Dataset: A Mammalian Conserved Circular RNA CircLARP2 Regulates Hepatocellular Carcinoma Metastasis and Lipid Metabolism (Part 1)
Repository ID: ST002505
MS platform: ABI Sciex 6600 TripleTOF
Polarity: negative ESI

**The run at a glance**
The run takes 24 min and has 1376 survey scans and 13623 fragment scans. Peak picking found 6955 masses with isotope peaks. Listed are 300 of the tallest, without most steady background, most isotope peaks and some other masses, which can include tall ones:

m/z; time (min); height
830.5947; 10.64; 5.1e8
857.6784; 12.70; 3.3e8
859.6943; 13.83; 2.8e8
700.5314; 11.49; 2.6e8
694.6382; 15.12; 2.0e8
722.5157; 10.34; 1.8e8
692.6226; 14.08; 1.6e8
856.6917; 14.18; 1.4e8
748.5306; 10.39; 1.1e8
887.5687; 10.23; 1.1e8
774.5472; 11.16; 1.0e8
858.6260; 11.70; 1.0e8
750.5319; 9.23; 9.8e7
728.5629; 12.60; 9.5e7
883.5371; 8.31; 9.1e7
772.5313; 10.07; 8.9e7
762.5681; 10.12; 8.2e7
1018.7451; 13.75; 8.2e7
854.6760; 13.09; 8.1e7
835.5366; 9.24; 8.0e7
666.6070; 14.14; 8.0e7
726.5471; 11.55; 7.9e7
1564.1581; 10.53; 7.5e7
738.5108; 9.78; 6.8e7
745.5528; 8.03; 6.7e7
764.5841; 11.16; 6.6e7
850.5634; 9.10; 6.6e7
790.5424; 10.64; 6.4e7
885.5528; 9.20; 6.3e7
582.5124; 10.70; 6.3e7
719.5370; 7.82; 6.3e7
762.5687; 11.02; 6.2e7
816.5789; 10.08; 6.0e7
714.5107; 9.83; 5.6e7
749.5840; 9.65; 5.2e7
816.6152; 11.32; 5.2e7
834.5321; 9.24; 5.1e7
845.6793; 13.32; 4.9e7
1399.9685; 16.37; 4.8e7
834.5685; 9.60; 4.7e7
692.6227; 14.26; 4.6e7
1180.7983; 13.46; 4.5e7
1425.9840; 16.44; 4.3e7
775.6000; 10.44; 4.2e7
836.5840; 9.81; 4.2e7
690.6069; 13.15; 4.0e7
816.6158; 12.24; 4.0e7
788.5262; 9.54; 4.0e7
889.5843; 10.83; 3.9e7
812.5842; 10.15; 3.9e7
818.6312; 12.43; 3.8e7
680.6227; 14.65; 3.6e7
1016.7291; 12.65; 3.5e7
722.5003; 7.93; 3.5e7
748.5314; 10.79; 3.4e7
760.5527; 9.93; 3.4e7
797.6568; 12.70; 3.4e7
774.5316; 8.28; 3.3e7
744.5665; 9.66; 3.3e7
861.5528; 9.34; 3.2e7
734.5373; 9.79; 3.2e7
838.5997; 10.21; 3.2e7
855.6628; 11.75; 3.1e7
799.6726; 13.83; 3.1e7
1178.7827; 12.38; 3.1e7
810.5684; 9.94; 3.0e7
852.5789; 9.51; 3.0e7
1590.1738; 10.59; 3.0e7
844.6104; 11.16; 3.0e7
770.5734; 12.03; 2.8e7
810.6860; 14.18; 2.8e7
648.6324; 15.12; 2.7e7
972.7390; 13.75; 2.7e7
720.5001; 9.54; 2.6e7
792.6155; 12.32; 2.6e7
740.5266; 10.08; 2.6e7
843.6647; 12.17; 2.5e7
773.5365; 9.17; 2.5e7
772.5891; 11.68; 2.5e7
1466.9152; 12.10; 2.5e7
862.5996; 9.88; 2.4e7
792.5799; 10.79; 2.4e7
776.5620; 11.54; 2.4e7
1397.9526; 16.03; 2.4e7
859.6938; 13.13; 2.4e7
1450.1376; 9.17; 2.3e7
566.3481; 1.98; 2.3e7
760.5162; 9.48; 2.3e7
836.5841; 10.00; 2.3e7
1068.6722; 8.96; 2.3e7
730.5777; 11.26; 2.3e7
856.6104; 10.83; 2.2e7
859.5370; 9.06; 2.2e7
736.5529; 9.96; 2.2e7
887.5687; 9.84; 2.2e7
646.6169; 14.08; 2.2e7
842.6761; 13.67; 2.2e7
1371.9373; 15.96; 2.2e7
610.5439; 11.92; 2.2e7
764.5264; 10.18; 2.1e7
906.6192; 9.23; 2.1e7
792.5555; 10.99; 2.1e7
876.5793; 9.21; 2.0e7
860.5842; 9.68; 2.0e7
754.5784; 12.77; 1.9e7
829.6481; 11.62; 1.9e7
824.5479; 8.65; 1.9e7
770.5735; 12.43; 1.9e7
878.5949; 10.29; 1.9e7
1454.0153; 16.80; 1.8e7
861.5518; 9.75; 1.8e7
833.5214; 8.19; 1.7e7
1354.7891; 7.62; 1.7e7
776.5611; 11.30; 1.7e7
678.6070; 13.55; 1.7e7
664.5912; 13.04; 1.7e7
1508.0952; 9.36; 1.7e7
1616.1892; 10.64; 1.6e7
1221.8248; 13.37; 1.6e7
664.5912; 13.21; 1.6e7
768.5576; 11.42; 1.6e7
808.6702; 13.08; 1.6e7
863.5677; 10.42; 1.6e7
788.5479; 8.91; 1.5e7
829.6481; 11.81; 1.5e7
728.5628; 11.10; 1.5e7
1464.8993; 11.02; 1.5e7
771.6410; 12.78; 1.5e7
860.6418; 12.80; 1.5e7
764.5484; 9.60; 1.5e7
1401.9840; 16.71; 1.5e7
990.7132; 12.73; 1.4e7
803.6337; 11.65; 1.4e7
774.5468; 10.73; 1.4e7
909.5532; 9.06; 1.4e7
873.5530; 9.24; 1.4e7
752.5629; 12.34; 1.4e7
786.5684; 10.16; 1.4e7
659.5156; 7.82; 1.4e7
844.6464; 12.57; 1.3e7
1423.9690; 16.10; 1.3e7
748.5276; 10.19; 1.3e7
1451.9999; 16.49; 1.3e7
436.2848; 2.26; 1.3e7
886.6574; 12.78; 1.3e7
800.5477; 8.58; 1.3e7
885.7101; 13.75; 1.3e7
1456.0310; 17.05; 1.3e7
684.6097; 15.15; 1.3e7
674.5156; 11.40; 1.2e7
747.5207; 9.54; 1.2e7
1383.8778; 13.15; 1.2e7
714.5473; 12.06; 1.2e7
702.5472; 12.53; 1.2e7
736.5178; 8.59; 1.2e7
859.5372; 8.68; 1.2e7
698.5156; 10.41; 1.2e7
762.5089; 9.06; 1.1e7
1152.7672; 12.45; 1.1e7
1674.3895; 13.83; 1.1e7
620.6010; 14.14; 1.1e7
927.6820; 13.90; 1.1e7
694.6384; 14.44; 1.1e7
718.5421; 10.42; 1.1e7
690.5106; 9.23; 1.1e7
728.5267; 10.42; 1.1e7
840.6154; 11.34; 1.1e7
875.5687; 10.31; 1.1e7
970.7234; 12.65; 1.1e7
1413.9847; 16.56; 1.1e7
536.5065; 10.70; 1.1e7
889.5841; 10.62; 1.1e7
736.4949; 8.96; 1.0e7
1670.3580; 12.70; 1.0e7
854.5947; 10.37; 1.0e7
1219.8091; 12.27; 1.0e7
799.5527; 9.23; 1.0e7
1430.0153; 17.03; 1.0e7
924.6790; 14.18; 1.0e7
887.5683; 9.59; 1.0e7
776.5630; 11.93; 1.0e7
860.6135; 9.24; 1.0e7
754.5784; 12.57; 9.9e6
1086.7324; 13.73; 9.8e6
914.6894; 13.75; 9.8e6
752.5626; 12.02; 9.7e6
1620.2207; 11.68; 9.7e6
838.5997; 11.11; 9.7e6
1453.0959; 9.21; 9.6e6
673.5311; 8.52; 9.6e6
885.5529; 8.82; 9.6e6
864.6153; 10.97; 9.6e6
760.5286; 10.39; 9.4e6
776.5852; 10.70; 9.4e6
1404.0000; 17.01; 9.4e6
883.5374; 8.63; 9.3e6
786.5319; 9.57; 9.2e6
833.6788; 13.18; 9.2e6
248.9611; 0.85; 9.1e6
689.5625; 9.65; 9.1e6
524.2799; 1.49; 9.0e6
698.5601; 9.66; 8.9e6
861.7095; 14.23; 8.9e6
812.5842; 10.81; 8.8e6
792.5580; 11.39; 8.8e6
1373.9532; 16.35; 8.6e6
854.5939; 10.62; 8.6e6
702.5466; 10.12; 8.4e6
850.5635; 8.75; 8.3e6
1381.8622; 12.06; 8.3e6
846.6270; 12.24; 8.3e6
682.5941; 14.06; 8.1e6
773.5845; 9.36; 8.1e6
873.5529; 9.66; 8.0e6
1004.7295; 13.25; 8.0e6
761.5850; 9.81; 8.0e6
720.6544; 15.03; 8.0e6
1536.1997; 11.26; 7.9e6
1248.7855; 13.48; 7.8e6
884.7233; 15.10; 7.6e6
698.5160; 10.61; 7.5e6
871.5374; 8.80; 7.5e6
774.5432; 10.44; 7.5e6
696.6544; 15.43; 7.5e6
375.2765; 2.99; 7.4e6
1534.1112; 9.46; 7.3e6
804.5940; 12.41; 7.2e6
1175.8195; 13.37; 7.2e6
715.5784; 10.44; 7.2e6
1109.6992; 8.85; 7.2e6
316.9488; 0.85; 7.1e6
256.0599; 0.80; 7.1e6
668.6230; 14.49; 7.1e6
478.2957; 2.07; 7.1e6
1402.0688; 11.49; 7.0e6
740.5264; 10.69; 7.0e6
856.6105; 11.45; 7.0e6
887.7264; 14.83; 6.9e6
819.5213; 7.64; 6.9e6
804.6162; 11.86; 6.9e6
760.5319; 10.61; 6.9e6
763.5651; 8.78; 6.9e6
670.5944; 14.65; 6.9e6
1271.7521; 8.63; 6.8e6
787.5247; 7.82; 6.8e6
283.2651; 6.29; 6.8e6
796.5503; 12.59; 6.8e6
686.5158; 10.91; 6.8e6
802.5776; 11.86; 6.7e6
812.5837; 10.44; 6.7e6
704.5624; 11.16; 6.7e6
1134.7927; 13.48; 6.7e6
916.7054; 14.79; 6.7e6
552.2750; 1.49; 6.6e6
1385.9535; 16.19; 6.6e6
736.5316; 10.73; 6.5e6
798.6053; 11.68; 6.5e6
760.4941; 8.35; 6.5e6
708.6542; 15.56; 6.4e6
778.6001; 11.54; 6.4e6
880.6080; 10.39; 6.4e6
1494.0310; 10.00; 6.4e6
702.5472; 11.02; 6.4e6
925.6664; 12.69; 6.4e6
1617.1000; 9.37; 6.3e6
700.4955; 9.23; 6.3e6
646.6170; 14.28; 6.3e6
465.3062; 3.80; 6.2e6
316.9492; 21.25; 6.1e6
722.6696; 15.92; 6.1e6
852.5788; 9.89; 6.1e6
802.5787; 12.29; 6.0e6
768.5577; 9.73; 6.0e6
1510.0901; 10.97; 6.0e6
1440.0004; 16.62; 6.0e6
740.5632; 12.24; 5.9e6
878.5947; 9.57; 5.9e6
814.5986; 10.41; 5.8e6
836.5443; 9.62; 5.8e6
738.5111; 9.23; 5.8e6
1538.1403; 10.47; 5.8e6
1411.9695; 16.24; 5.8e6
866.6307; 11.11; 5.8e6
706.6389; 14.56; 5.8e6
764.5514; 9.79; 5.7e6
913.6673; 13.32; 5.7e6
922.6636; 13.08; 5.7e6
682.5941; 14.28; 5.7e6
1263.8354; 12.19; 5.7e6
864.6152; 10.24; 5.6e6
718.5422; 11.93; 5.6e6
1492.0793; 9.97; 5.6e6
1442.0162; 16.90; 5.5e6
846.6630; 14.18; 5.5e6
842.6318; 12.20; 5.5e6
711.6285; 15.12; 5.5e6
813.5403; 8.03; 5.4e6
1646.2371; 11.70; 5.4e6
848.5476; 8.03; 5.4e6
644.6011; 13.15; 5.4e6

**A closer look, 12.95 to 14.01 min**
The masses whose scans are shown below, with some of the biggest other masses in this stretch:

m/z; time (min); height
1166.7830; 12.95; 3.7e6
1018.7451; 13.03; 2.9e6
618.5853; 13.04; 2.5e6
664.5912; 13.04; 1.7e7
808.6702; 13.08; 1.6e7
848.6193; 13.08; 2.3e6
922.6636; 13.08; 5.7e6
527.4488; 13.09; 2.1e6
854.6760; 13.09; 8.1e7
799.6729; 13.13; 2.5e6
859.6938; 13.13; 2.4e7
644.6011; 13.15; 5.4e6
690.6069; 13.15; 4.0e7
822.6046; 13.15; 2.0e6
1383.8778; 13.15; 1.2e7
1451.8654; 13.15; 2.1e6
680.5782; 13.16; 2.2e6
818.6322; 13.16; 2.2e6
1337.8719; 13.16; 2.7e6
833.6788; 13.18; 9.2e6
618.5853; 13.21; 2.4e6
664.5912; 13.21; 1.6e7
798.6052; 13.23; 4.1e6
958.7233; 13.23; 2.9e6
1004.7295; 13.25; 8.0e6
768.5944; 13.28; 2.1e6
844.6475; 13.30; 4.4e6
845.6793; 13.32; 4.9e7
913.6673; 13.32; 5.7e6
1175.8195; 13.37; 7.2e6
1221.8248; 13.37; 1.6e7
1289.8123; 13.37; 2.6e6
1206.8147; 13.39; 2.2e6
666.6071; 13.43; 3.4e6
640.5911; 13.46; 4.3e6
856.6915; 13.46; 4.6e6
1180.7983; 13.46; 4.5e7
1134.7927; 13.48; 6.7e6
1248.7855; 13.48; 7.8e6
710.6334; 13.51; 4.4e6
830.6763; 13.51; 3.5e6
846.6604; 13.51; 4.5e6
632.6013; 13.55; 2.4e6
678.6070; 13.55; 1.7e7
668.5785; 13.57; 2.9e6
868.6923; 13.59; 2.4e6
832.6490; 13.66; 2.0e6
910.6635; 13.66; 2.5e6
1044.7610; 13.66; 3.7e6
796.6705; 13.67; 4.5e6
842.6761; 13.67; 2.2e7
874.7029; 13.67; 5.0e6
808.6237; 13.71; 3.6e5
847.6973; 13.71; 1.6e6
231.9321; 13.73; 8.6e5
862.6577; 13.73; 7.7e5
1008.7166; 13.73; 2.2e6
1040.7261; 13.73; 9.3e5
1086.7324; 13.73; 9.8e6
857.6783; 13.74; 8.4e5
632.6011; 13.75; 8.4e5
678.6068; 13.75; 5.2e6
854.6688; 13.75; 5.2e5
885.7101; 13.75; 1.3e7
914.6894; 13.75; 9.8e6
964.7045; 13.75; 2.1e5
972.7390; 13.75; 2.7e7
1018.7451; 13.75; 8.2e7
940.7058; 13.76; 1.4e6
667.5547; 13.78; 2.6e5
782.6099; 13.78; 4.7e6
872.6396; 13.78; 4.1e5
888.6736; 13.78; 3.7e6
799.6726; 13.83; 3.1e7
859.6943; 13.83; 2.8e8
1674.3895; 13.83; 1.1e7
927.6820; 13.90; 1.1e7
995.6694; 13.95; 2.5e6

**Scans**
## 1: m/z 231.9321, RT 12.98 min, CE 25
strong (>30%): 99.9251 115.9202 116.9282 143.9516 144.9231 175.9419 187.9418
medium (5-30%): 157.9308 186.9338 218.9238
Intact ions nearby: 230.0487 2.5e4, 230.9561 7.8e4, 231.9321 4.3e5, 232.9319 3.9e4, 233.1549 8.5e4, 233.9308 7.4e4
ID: Reads as inorganic or metal-containing ion.

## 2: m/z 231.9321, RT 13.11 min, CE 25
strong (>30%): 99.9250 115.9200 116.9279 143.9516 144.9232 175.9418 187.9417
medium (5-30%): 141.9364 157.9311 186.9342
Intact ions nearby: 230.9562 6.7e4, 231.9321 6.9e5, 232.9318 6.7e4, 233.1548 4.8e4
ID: Reads as inorganic or metal-containing ion.

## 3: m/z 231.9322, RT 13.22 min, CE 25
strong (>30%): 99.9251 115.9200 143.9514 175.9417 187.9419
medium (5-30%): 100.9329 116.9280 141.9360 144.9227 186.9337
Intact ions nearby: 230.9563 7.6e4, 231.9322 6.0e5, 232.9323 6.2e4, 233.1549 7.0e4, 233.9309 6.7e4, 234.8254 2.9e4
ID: Reads as inorganic or metal-containing ion.

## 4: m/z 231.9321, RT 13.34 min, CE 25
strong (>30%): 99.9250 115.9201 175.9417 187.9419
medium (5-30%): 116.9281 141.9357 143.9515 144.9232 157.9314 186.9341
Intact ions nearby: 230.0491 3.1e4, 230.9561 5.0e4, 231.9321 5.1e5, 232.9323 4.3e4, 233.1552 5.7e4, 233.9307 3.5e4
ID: Reads as inorganic or metal-containing ion.

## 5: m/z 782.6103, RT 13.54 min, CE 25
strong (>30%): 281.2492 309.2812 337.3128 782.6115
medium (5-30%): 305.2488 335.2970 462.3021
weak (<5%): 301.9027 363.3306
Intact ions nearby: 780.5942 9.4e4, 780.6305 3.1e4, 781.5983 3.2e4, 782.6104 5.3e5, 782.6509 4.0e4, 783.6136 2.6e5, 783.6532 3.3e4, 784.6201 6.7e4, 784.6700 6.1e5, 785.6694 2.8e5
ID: Ion C45H85NO7P-, likely [M-H]- of C45H86NO7P; structure open. Class: Glycerophospholipids.
Assigned peaks:
- 281.2492 C18H33O2-
- 305.2488 C20H33O2-
- 309.2812 C20H37O2-
- 335.2970 C22H39O2-
- 337.3128 C22H41O2-
- 782.6115 C45H85NO7P- precursor

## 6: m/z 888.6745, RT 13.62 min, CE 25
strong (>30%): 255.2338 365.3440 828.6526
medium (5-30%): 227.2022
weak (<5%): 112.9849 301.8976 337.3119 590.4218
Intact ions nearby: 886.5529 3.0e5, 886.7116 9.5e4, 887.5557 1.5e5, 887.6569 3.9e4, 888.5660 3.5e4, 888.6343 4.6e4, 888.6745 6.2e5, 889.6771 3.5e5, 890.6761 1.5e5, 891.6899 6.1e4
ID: The fragments point to phosphatidylcholine: PC 16:0_24:1, C48H94NO8P, [M+HCOO]-. Double-bond positions are not determined.
Assigned peaks:
- 227.2022 C14H27O2-
- 255.2338 C16H31O2-
- 337.3119 C22H41O2-
- 365.3440 C24H45O2-
- 590.4218 C31H61NO7P-
- 828.6526 C47H91NO8P- (C2H4O2 lost)

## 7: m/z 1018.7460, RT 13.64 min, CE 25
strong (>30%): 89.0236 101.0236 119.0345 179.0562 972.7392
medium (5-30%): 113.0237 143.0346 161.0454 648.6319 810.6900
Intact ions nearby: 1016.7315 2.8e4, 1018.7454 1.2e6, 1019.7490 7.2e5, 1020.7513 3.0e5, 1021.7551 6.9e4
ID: The ion is C55H104NO15-. Class: Sphingolipids.
Assigned peaks:
- 119.0345 C4H7O4-
- 143.0346 C6H7O4-
- 161.0454 C6H9O5-
- 179.0562 C6H11O6-
- 648.6319 C42H82NO3-
- 972.7392 C54H102NO13- (CH2O2 lost)

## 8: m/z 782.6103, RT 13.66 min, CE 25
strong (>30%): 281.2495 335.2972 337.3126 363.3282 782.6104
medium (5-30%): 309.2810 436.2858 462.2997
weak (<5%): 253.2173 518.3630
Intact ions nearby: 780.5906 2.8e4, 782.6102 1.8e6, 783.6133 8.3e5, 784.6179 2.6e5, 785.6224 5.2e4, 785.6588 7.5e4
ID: The ion is C45H85NO7P-. Class: Glycerophospholipids.
Assigned peaks:
- 281.2495 C18H33O2-
- 309.2810 C20H37O2-
- 335.2972 C22H39O2-
- 337.3126 C22H41O2-
- 363.3282 C24H43O2-
- 436.2858 C21H43NO6P-
- 462.2997 C23H45NO6P-
- 782.6104 C45H85NO7P- precursor

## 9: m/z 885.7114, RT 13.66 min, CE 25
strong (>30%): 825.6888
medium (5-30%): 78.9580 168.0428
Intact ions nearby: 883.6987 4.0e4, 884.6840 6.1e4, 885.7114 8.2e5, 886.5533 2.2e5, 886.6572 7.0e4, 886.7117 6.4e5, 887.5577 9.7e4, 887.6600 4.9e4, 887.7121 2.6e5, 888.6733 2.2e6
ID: [M+HCOO]- of SM 44:2;O2, C49H97N2O6P (rule-based lipid annotation). Only the total of carbons and double bonds is known.
Assigned peaks:
- 168.0428 C4H11NO4P-
- 825.6888 C48H94N2O6P- (C2H4O2 lost)

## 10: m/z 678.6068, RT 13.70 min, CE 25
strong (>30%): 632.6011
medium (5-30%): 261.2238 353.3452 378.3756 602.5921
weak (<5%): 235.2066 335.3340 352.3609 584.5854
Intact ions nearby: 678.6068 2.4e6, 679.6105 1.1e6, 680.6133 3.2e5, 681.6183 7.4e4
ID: The ion is C42H80NO5-.
Assigned peaks:
- 261.2238 C18H29O-
- 378.3756 C25H48NO-
- 632.6011 C41H78NO3- (CH2O2 lost)

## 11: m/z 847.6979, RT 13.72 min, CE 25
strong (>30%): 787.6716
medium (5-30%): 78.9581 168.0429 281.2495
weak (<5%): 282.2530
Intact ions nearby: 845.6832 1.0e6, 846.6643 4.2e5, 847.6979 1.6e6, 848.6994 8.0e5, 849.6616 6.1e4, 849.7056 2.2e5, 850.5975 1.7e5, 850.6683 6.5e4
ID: [M+HCOO]- of SM 41:0;O2, C46H95N2O6P.
Assigned peaks:
- 168.0429 C4H11NO4P-
- 281.2495 C18H33O2-
- 787.6716 C45H92N2O6P- (C2H4O2 lost)

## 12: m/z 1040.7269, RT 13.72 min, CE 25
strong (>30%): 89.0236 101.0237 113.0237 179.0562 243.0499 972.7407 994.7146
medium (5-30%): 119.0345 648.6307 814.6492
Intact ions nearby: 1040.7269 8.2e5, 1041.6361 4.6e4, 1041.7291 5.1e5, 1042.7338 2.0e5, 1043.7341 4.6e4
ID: Appears at about the same time as scan 7, and the two masses fit one molecule, C54H103NO13, as [M+HCOO]- there and [M-H+HCOONa]- here. That would make the ion C55H103NNaO15-.
Assigned peaks:
- 119.0345 C4H7O4-
- 179.0562 C6H11O6-
- 243.0499 C8H12NaO7-
- 972.7407 C54H102NO13- (CHNaO2 lost)

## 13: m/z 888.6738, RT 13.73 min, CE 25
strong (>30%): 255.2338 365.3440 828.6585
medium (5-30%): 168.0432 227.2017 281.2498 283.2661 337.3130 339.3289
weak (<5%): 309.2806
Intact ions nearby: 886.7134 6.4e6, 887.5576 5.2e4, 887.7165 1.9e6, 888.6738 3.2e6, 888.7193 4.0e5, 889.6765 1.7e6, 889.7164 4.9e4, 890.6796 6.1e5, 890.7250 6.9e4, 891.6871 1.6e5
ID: The ion is C49H95NO10P-. Class: Glycerophospholipids.
Assigned peaks:
- 168.0432 C4H11NO4P-
- 227.2017 C14H27O2-
- 255.2338 C16H31O2-
- 281.2498 C18H33O2-
- 309.2806 C20H37O2-
- 337.3130 C22H41O2-
- 339.3289 C22H43O2-
- 365.3440 C24H45O2-

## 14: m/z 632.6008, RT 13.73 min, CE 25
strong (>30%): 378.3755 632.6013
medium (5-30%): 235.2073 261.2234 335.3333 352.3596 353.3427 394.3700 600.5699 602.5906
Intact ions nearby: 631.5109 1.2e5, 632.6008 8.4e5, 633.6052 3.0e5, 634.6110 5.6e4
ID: Appears at about the same time as scan 10, whose fragments include this mass, so it may be a piece formed before the scan. From this scan alone: The ion is C41H78NO3-. Class: Fatty Acyls.
Assigned peaks:
- 235.2073 C16H27O-
- 261.2234 C18H29O-
- 335.3333 C23H43O-
- 352.3596 C23H46NO-
- 353.3427 C23H45O2-
- 378.3755 C25H48NO-
- 394.3700 C25H48NO2-
- 602.5906 C40H76NO2- (CH2O lost)
- 632.6013 C41H78NO3- precursor

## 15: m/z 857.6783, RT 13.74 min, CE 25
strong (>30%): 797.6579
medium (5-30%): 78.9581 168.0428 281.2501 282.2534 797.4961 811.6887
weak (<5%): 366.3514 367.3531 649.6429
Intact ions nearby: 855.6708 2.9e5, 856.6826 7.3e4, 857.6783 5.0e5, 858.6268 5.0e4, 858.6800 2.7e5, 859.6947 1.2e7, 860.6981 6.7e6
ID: Level 3: SM 42:2;O2 | C47H93N2O6P | [M+HCOO]-.
Assigned peaks:
- 168.0428 C4H11NO4P-
- 281.2501 C18H33O2-
- 797.6579 C46H90N2O6P- (C2H4O2 lost)

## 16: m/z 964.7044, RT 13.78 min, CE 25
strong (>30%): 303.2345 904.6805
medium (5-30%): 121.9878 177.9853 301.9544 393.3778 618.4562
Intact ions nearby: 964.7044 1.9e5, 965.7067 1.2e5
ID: Tentative composition C55H99NO10P-. This scan alone may not settle the call.
Assigned peaks:
- 303.2345 C20H31O2-
- 904.6805 C53H95NO8P- (C2H4O2 lost)

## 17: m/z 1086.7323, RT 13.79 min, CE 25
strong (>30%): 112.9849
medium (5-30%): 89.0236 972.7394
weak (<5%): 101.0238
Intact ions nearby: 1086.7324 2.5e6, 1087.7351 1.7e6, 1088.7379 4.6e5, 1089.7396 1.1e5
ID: Comes out with scan 7, and the two masses fit one molecule, C54H103NO13, as [M+HCOO]- there and [M+HCOO+HCOONa]- here. That would make the ion C56H105NNaO17-.

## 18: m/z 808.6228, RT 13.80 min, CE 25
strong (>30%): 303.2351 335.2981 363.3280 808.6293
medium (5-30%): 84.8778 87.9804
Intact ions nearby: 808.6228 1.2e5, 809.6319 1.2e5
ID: Tentative composition C47H87NO7P-. This scan alone may not settle the call.
Assigned peaks:
- 363.3280 C24H43O2-
- 808.6293 C47H87NO7P- precursor

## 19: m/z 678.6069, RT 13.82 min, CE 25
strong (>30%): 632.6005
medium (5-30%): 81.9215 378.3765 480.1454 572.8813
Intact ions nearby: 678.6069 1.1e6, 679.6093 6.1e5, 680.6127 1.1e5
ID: The ion is C42H80NO5-.
Assigned peaks:
- 632.6005 C41H78NO3- (CH2O2 lost)

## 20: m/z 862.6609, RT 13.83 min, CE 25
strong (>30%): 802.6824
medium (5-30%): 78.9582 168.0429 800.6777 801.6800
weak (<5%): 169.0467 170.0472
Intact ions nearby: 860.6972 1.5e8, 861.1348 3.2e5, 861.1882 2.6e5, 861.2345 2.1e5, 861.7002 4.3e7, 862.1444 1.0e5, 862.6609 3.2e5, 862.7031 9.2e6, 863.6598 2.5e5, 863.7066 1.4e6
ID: Tentative composition C47H93NO10P-. The spectrum may be mixed.

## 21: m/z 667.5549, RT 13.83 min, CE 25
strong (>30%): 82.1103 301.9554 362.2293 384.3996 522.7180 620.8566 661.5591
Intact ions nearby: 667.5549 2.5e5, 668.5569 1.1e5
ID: Reads as inorganic or metal-containing ion.

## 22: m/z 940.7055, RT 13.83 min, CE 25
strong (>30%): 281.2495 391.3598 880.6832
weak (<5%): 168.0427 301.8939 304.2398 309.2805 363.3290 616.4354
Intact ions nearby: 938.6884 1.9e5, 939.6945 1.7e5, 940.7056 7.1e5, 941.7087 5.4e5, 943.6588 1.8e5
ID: [M+HCOO]- of PC 18:1_26:2, C52H98NO8P (rule-based lipid annotation). Double-bond positions are not determined.
Assigned peaks:
- 281.2495 C18H33O2-
- 363.3290 C24H43O2-
- 391.3598 C26H47O2-
- 880.6832 C51H95NO8P- (C2H4O2 lost)

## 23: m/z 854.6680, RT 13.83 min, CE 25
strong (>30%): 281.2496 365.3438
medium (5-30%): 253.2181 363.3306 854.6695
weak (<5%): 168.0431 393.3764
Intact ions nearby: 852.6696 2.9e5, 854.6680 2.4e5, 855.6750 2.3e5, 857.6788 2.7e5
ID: The ion is C49H93NO8P-. Class: Glycerophospholipids.
Assigned peaks:
- 168.0431 C4H11NO4P-
- 253.2181 C16H29O2-
- 281.2496 C18H33O2-
- 365.3438 C24H45O2-
- 854.6695 C49H93NO8P- precursor

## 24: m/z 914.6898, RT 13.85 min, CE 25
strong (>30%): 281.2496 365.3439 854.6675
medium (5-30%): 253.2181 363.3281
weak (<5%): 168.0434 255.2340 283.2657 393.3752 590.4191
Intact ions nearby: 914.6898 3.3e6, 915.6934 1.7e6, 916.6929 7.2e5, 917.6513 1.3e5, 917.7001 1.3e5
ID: The fragments point to phosphatidylcholine: PC 18:1_24:1, C50H96NO8P, [M+HCOO]-.
Assigned peaks:
- 253.2181 C16H29O2-
- 281.2496 C18H33O2-
- 363.3281 C24H43O2-
- 365.3439 C24H45O2-
- 854.6675 C49H93NO8P- (C2H4O2 lost)

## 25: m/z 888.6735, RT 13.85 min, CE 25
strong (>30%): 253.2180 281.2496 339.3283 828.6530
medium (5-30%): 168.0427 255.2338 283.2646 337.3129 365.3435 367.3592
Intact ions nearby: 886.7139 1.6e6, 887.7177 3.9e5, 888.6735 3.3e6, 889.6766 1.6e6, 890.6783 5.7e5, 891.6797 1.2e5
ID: Lipid: PC 40:1 (C48H94NO8P, [M+HCOO]-).
Assigned peaks:
- 168.0427 C4H11NO4P-
- 253.2180 C16H29O2-
- 255.2338 C16H31O2-
- 281.2496 C18H33O2-
- 283.2646 C18H35O2-
- 337.3129 C22H41O2-
- 339.3283 C22H43O2-
- 365.3435 C24H45O2-
- 367.3592 C24H47O2-
- 828.6530 C47H91NO8P- (C2H4O2 lost)

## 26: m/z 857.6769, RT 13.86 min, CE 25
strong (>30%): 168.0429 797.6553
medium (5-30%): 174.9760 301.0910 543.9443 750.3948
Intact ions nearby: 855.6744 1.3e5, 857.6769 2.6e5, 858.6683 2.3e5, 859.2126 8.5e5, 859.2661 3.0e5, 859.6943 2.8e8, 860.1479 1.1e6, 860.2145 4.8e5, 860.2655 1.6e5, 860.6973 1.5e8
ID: sphingomyelin; SM 42:2;O2; C47H93N2O6P; [M+HCOO]-. Only the total of carbons and double bonds is known.
Assigned peaks:
- 168.0429 C4H11NO4P-
- 797.6553 C46H90N2O6P- (C2H4O2 lost)

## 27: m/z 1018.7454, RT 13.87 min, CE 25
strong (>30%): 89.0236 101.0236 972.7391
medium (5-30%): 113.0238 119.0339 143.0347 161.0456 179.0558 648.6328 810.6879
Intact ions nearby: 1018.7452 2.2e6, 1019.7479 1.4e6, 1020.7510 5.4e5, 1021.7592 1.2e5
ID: The ion is C55H104NO15-. Class: Sphingolipids.
Assigned peaks:
- 113.0238 C5H5O3-
- 143.0347 C6H7O4-
- 161.0456 C6H9O5-
- 179.0558 C6H11O6-
- 648.6328 C42H82NO3-
- 972.7391 C54H102NO13- (CH2O2 lost)

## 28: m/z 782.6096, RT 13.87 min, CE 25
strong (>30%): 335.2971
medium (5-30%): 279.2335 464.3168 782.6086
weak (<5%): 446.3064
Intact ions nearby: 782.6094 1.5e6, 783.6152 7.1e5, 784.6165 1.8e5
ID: Ion C45H85NO7P-, likely [M-H]- of C45H86NO7P; structure open. Class: Glycerophospholipids.
Assigned peaks:
- 279.2335 C18H31O2-
- 335.2971 C22H39O2-
- 464.3168 C23H47NO6P-
- 782.6086 C45H85NO7P- precursor

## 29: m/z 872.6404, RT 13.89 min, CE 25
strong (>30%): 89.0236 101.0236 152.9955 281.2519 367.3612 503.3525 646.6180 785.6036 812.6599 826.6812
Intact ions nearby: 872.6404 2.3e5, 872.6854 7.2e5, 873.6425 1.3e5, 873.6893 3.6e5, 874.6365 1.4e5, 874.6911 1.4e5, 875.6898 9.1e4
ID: Tentative composition C48H91NO10P-. The spectrum may be mixed.

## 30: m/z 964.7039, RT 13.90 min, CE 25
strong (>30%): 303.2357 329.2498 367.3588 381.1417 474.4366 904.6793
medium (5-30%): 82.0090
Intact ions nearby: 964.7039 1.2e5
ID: Fragments are those of a phosphatidylcholine. Mass fits PC 22:5_24:0, C54H98NO8P, as [M+HCOO]-. Double-bond positions are not determined.
Assigned peaks:
- 329.2498 C22H33O2-
- 367.3588 C24H47O2-

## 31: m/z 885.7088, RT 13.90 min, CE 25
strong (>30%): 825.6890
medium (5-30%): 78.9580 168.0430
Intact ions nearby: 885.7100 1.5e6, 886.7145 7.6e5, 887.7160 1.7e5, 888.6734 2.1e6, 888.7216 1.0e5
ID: sphingomyelin; SM 44:2;O2; C49H97N2O6P; [M+HCOO]-. Sum composition; the individual chains are not resolved.
Assigned peaks:
- 168.0430 C4H11NO4P-
- 825.6890 C48H94N2O6P- (C2H4O2 lost)

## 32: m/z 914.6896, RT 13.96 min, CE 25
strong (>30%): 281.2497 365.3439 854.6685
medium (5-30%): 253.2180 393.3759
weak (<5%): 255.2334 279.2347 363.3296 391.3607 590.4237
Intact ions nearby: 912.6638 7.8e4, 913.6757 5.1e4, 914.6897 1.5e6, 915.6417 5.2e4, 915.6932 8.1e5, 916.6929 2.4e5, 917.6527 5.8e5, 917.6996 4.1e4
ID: Lipid: PC 18:1_24:1 (C50H96NO8P, [M+HCOO]-). Double-bond positions are not determined.
Assigned peaks:
- 253.2180 C16H29O2-
- 255.2334 C16H31O2-
- 281.2497 C18H33O2-
- 365.3439 C24H45O2-
- 393.3759 C26H49O2-
- 854.6685 C49H93NO8P- (C2H4O2 lost)

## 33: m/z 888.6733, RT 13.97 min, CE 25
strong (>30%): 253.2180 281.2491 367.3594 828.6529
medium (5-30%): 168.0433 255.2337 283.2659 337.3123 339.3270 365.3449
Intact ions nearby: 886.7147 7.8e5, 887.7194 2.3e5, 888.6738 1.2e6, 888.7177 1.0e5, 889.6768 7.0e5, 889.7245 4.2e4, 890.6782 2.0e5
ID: phosphatidylcholine; PC 40:1; C48H94NO8P; [M+HCOO]-. Only the total of carbons and double bonds is known.
Assigned peaks:
- 168.0433 C4H11NO4P-
- 253.2180 C16H29O2-
- 255.2337 C16H31O2-
- 281.2491 C18H33O2-
- 283.2659 C18H35O2-
- 337.3123 C22H41O2-
- 339.3270 C22H43O2-
- 367.3594 C24H47O2-
- 828.6529 C47H91NO8P- (C2H4O2 lost)

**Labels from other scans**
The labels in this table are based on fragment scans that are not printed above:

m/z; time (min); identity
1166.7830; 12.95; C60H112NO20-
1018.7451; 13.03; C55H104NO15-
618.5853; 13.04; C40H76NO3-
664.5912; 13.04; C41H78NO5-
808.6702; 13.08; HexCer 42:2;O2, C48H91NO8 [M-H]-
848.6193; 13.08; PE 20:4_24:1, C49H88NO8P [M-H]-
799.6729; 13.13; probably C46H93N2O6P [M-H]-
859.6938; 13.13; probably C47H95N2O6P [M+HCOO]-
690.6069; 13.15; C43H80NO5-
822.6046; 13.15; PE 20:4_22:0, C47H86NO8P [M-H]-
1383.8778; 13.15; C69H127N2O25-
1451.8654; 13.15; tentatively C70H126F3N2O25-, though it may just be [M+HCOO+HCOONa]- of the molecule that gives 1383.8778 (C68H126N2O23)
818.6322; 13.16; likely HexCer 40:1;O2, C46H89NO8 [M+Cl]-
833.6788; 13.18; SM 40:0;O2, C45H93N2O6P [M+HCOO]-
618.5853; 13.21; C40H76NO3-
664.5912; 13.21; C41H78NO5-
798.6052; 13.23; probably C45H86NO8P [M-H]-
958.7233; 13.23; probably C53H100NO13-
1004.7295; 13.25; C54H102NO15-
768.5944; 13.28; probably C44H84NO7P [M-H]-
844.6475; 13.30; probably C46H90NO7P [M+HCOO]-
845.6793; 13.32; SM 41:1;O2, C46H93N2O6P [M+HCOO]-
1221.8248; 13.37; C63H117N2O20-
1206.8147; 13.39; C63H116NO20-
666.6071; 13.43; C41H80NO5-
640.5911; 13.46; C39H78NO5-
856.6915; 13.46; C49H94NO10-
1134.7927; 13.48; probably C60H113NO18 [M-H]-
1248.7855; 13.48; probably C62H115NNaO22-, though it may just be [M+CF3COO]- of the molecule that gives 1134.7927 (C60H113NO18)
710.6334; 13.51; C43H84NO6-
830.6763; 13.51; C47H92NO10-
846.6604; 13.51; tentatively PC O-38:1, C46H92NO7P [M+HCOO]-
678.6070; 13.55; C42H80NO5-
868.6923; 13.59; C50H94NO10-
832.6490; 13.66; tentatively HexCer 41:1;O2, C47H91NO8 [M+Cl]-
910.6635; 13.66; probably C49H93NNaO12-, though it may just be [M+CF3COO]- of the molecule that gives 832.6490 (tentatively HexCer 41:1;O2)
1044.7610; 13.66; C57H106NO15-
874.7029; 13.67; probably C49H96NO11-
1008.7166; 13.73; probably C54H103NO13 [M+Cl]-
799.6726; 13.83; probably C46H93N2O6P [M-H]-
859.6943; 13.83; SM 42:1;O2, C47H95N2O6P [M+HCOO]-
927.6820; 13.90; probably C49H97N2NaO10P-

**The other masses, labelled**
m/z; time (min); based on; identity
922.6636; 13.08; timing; probably [M+CF3COO]- of the molecule that gives 808.6702 (HexCer 42:2;O2)
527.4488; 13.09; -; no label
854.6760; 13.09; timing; probably [M+HCOO]- of the molecule that gives 808.6702 (HexCer 42:2;O2)
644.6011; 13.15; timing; probably [M-H]- of the molecule that gives 690.6069 (C42H79NO3)
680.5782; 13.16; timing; probably [M+Cl]- of the molecule that gives 690.6069 (C42H79NO3)
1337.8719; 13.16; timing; probably [M-H]- of the molecule that gives 1383.8778 (C68H126N2O23)
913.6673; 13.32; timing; probably [M+HCOO+HCOONa]- of the molecule that gives 845.6793 (SM 41:1;O2)
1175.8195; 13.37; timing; probably [M-H]- of the molecule that gives 1221.8248 (C62H116N2O18)
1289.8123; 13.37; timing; probably [M+HCOO+HCOONa]- of the molecule that gives 1221.8248 (C62H116N2O18)
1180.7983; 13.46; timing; probably [M+HCOO]- of the molecule that gives 1134.7927 (C60H113NO18)
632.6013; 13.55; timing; probably [M-H]- of the molecule that gives 678.6070 (C41H79NO3)
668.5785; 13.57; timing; probably [M+Cl]- of the molecule that gives 678.6070 (C41H79NO3)
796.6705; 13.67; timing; probably [M-H]- of the molecule that gives 832.6490 (tentatively HexCer 41:1;O2)
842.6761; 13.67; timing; probably [M+HCOO]- of the molecule that gives 832.6490 (tentatively HexCer 41:1;O2)
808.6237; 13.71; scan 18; tentatively C47H87NO7P-
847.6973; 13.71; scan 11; SM 41:0;O2, C46H95N2O6P [M+HCOO]-
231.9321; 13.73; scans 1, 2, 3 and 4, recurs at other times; probably an inorganic or metal-containing ion (perhaps background, or a peak's tail)
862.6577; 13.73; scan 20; tentatively C47H93NO10P- (the spectrum may be mixed)
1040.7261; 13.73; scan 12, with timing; probably [M-H+HCOONa]- of the molecule that gives 1008.7166 (C54H103NO13)
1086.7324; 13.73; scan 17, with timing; probably C56H105NNaO17-, though it may just be [M+CF3COO]- of the molecule that gives 1008.7166 (C54H103NO13)
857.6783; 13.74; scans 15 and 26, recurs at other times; SM 42:2;O2, C47H93N2O6P [M+HCOO]- (perhaps background, or a peak's tail)
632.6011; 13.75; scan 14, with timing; C41H78NO3-, probably an in-source fragment of the molecule that gives 678.6068 (C42H80NO5-)
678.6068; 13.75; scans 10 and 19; C42H80NO5-
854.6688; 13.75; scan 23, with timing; C49H93NO8P-, probably an in-source fragment of the molecule that gives 914.6894 (PC 18:1_24:1)
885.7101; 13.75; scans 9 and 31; SM 44:2;O2, C49H97N2O6P [M+HCOO]-
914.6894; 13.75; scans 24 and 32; PC 18:1_24:1, C50H96NO8P [M+HCOO]-
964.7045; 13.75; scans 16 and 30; PC 22:5_24:0, C54H98NO8P [M+HCOO]-
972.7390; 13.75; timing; probably [M-H]- of the molecule that gives 1008.7166 (C54H103NO13)
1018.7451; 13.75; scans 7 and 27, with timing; probably [M+HCOO]- of the molecule that gives 1008.7166 (C54H103NO13)
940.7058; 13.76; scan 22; PC 18:1_26:2, C52H98NO8P [M+HCOO]-
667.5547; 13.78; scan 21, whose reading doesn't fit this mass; no label
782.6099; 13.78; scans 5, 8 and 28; probably C45H86NO7P [M-H]-
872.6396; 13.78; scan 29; tentatively C48H91NO10P- (the spectrum may be mixed)
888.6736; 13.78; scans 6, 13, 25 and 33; PC 16:0_24:1, C48H94NO8P [M+HCOO]-
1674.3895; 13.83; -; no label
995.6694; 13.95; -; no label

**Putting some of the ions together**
- At 13.08 min, 3 masses probably come from one molecule, HexCer 42:2;O2 (C48H91NO8): 808.6702 [M-H]-, 854.6760 [M+HCOO]- and 922.6636 [M+CF3COO]-.
- At 13.15 min, 3 masses probably come from one molecule, C42H79NO3: 690.6069 [M+HCOO]-, 644.6011 [M-H]- and 680.5782 [M+Cl]-.
- At 13.15 min, 2 masses probably come from one molecule, C68H126N2O23: 1383.8778 [M+HCOO]- and 1337.8719 [M-H]-.
- At 13.32 min, 2 masses probably come from one molecule, SM 41:1;O2 (C46H93N2O6P): 845.6793 [M+HCOO]- and 913.6673 [M+HCOO+HCOONa]-.
- At 13.37 min, 3 masses probably come from one molecule, C62H116N2O18: 1221.8248 [M+HCOO]-, 1175.8195 [M-H]- and 1289.8123 [M+HCOO+HCOONa]-.
- At 13.48 min, 2 masses probably come from one molecule, C60H113NO18: 1134.7927 [M-H]- and 1180.7983 [M+HCOO]-.
- At 13.55 min, 3 masses probably come from one molecule, C41H79NO3: 678.6070 [M+HCOO]-, 632.6013 [M-H]- and 668.5785 [M+Cl]-.
- At 13.66 min, 3 masses probably come from one molecule, tentatively HexCer 41:1;O2 (C47H91NO8): 832.6490 [M+Cl]-, 796.6705 [M-H]- and 842.6761 [M+HCOO]-.
- At 13.73 min, 4 masses probably come from one molecule, C54H103NO13: 1008.7166 [M+Cl]-, 972.7390 [M-H]-, 1018.7451 [M+HCOO]- and 1040.7261 [M-H+HCOONa]-.
- At 13.75 min, 2 masses probably come from one molecule, PC 18:1_24:1 (C50H96NO8P): 914.6894 [M+HCOO]- and 854.6688 fragment.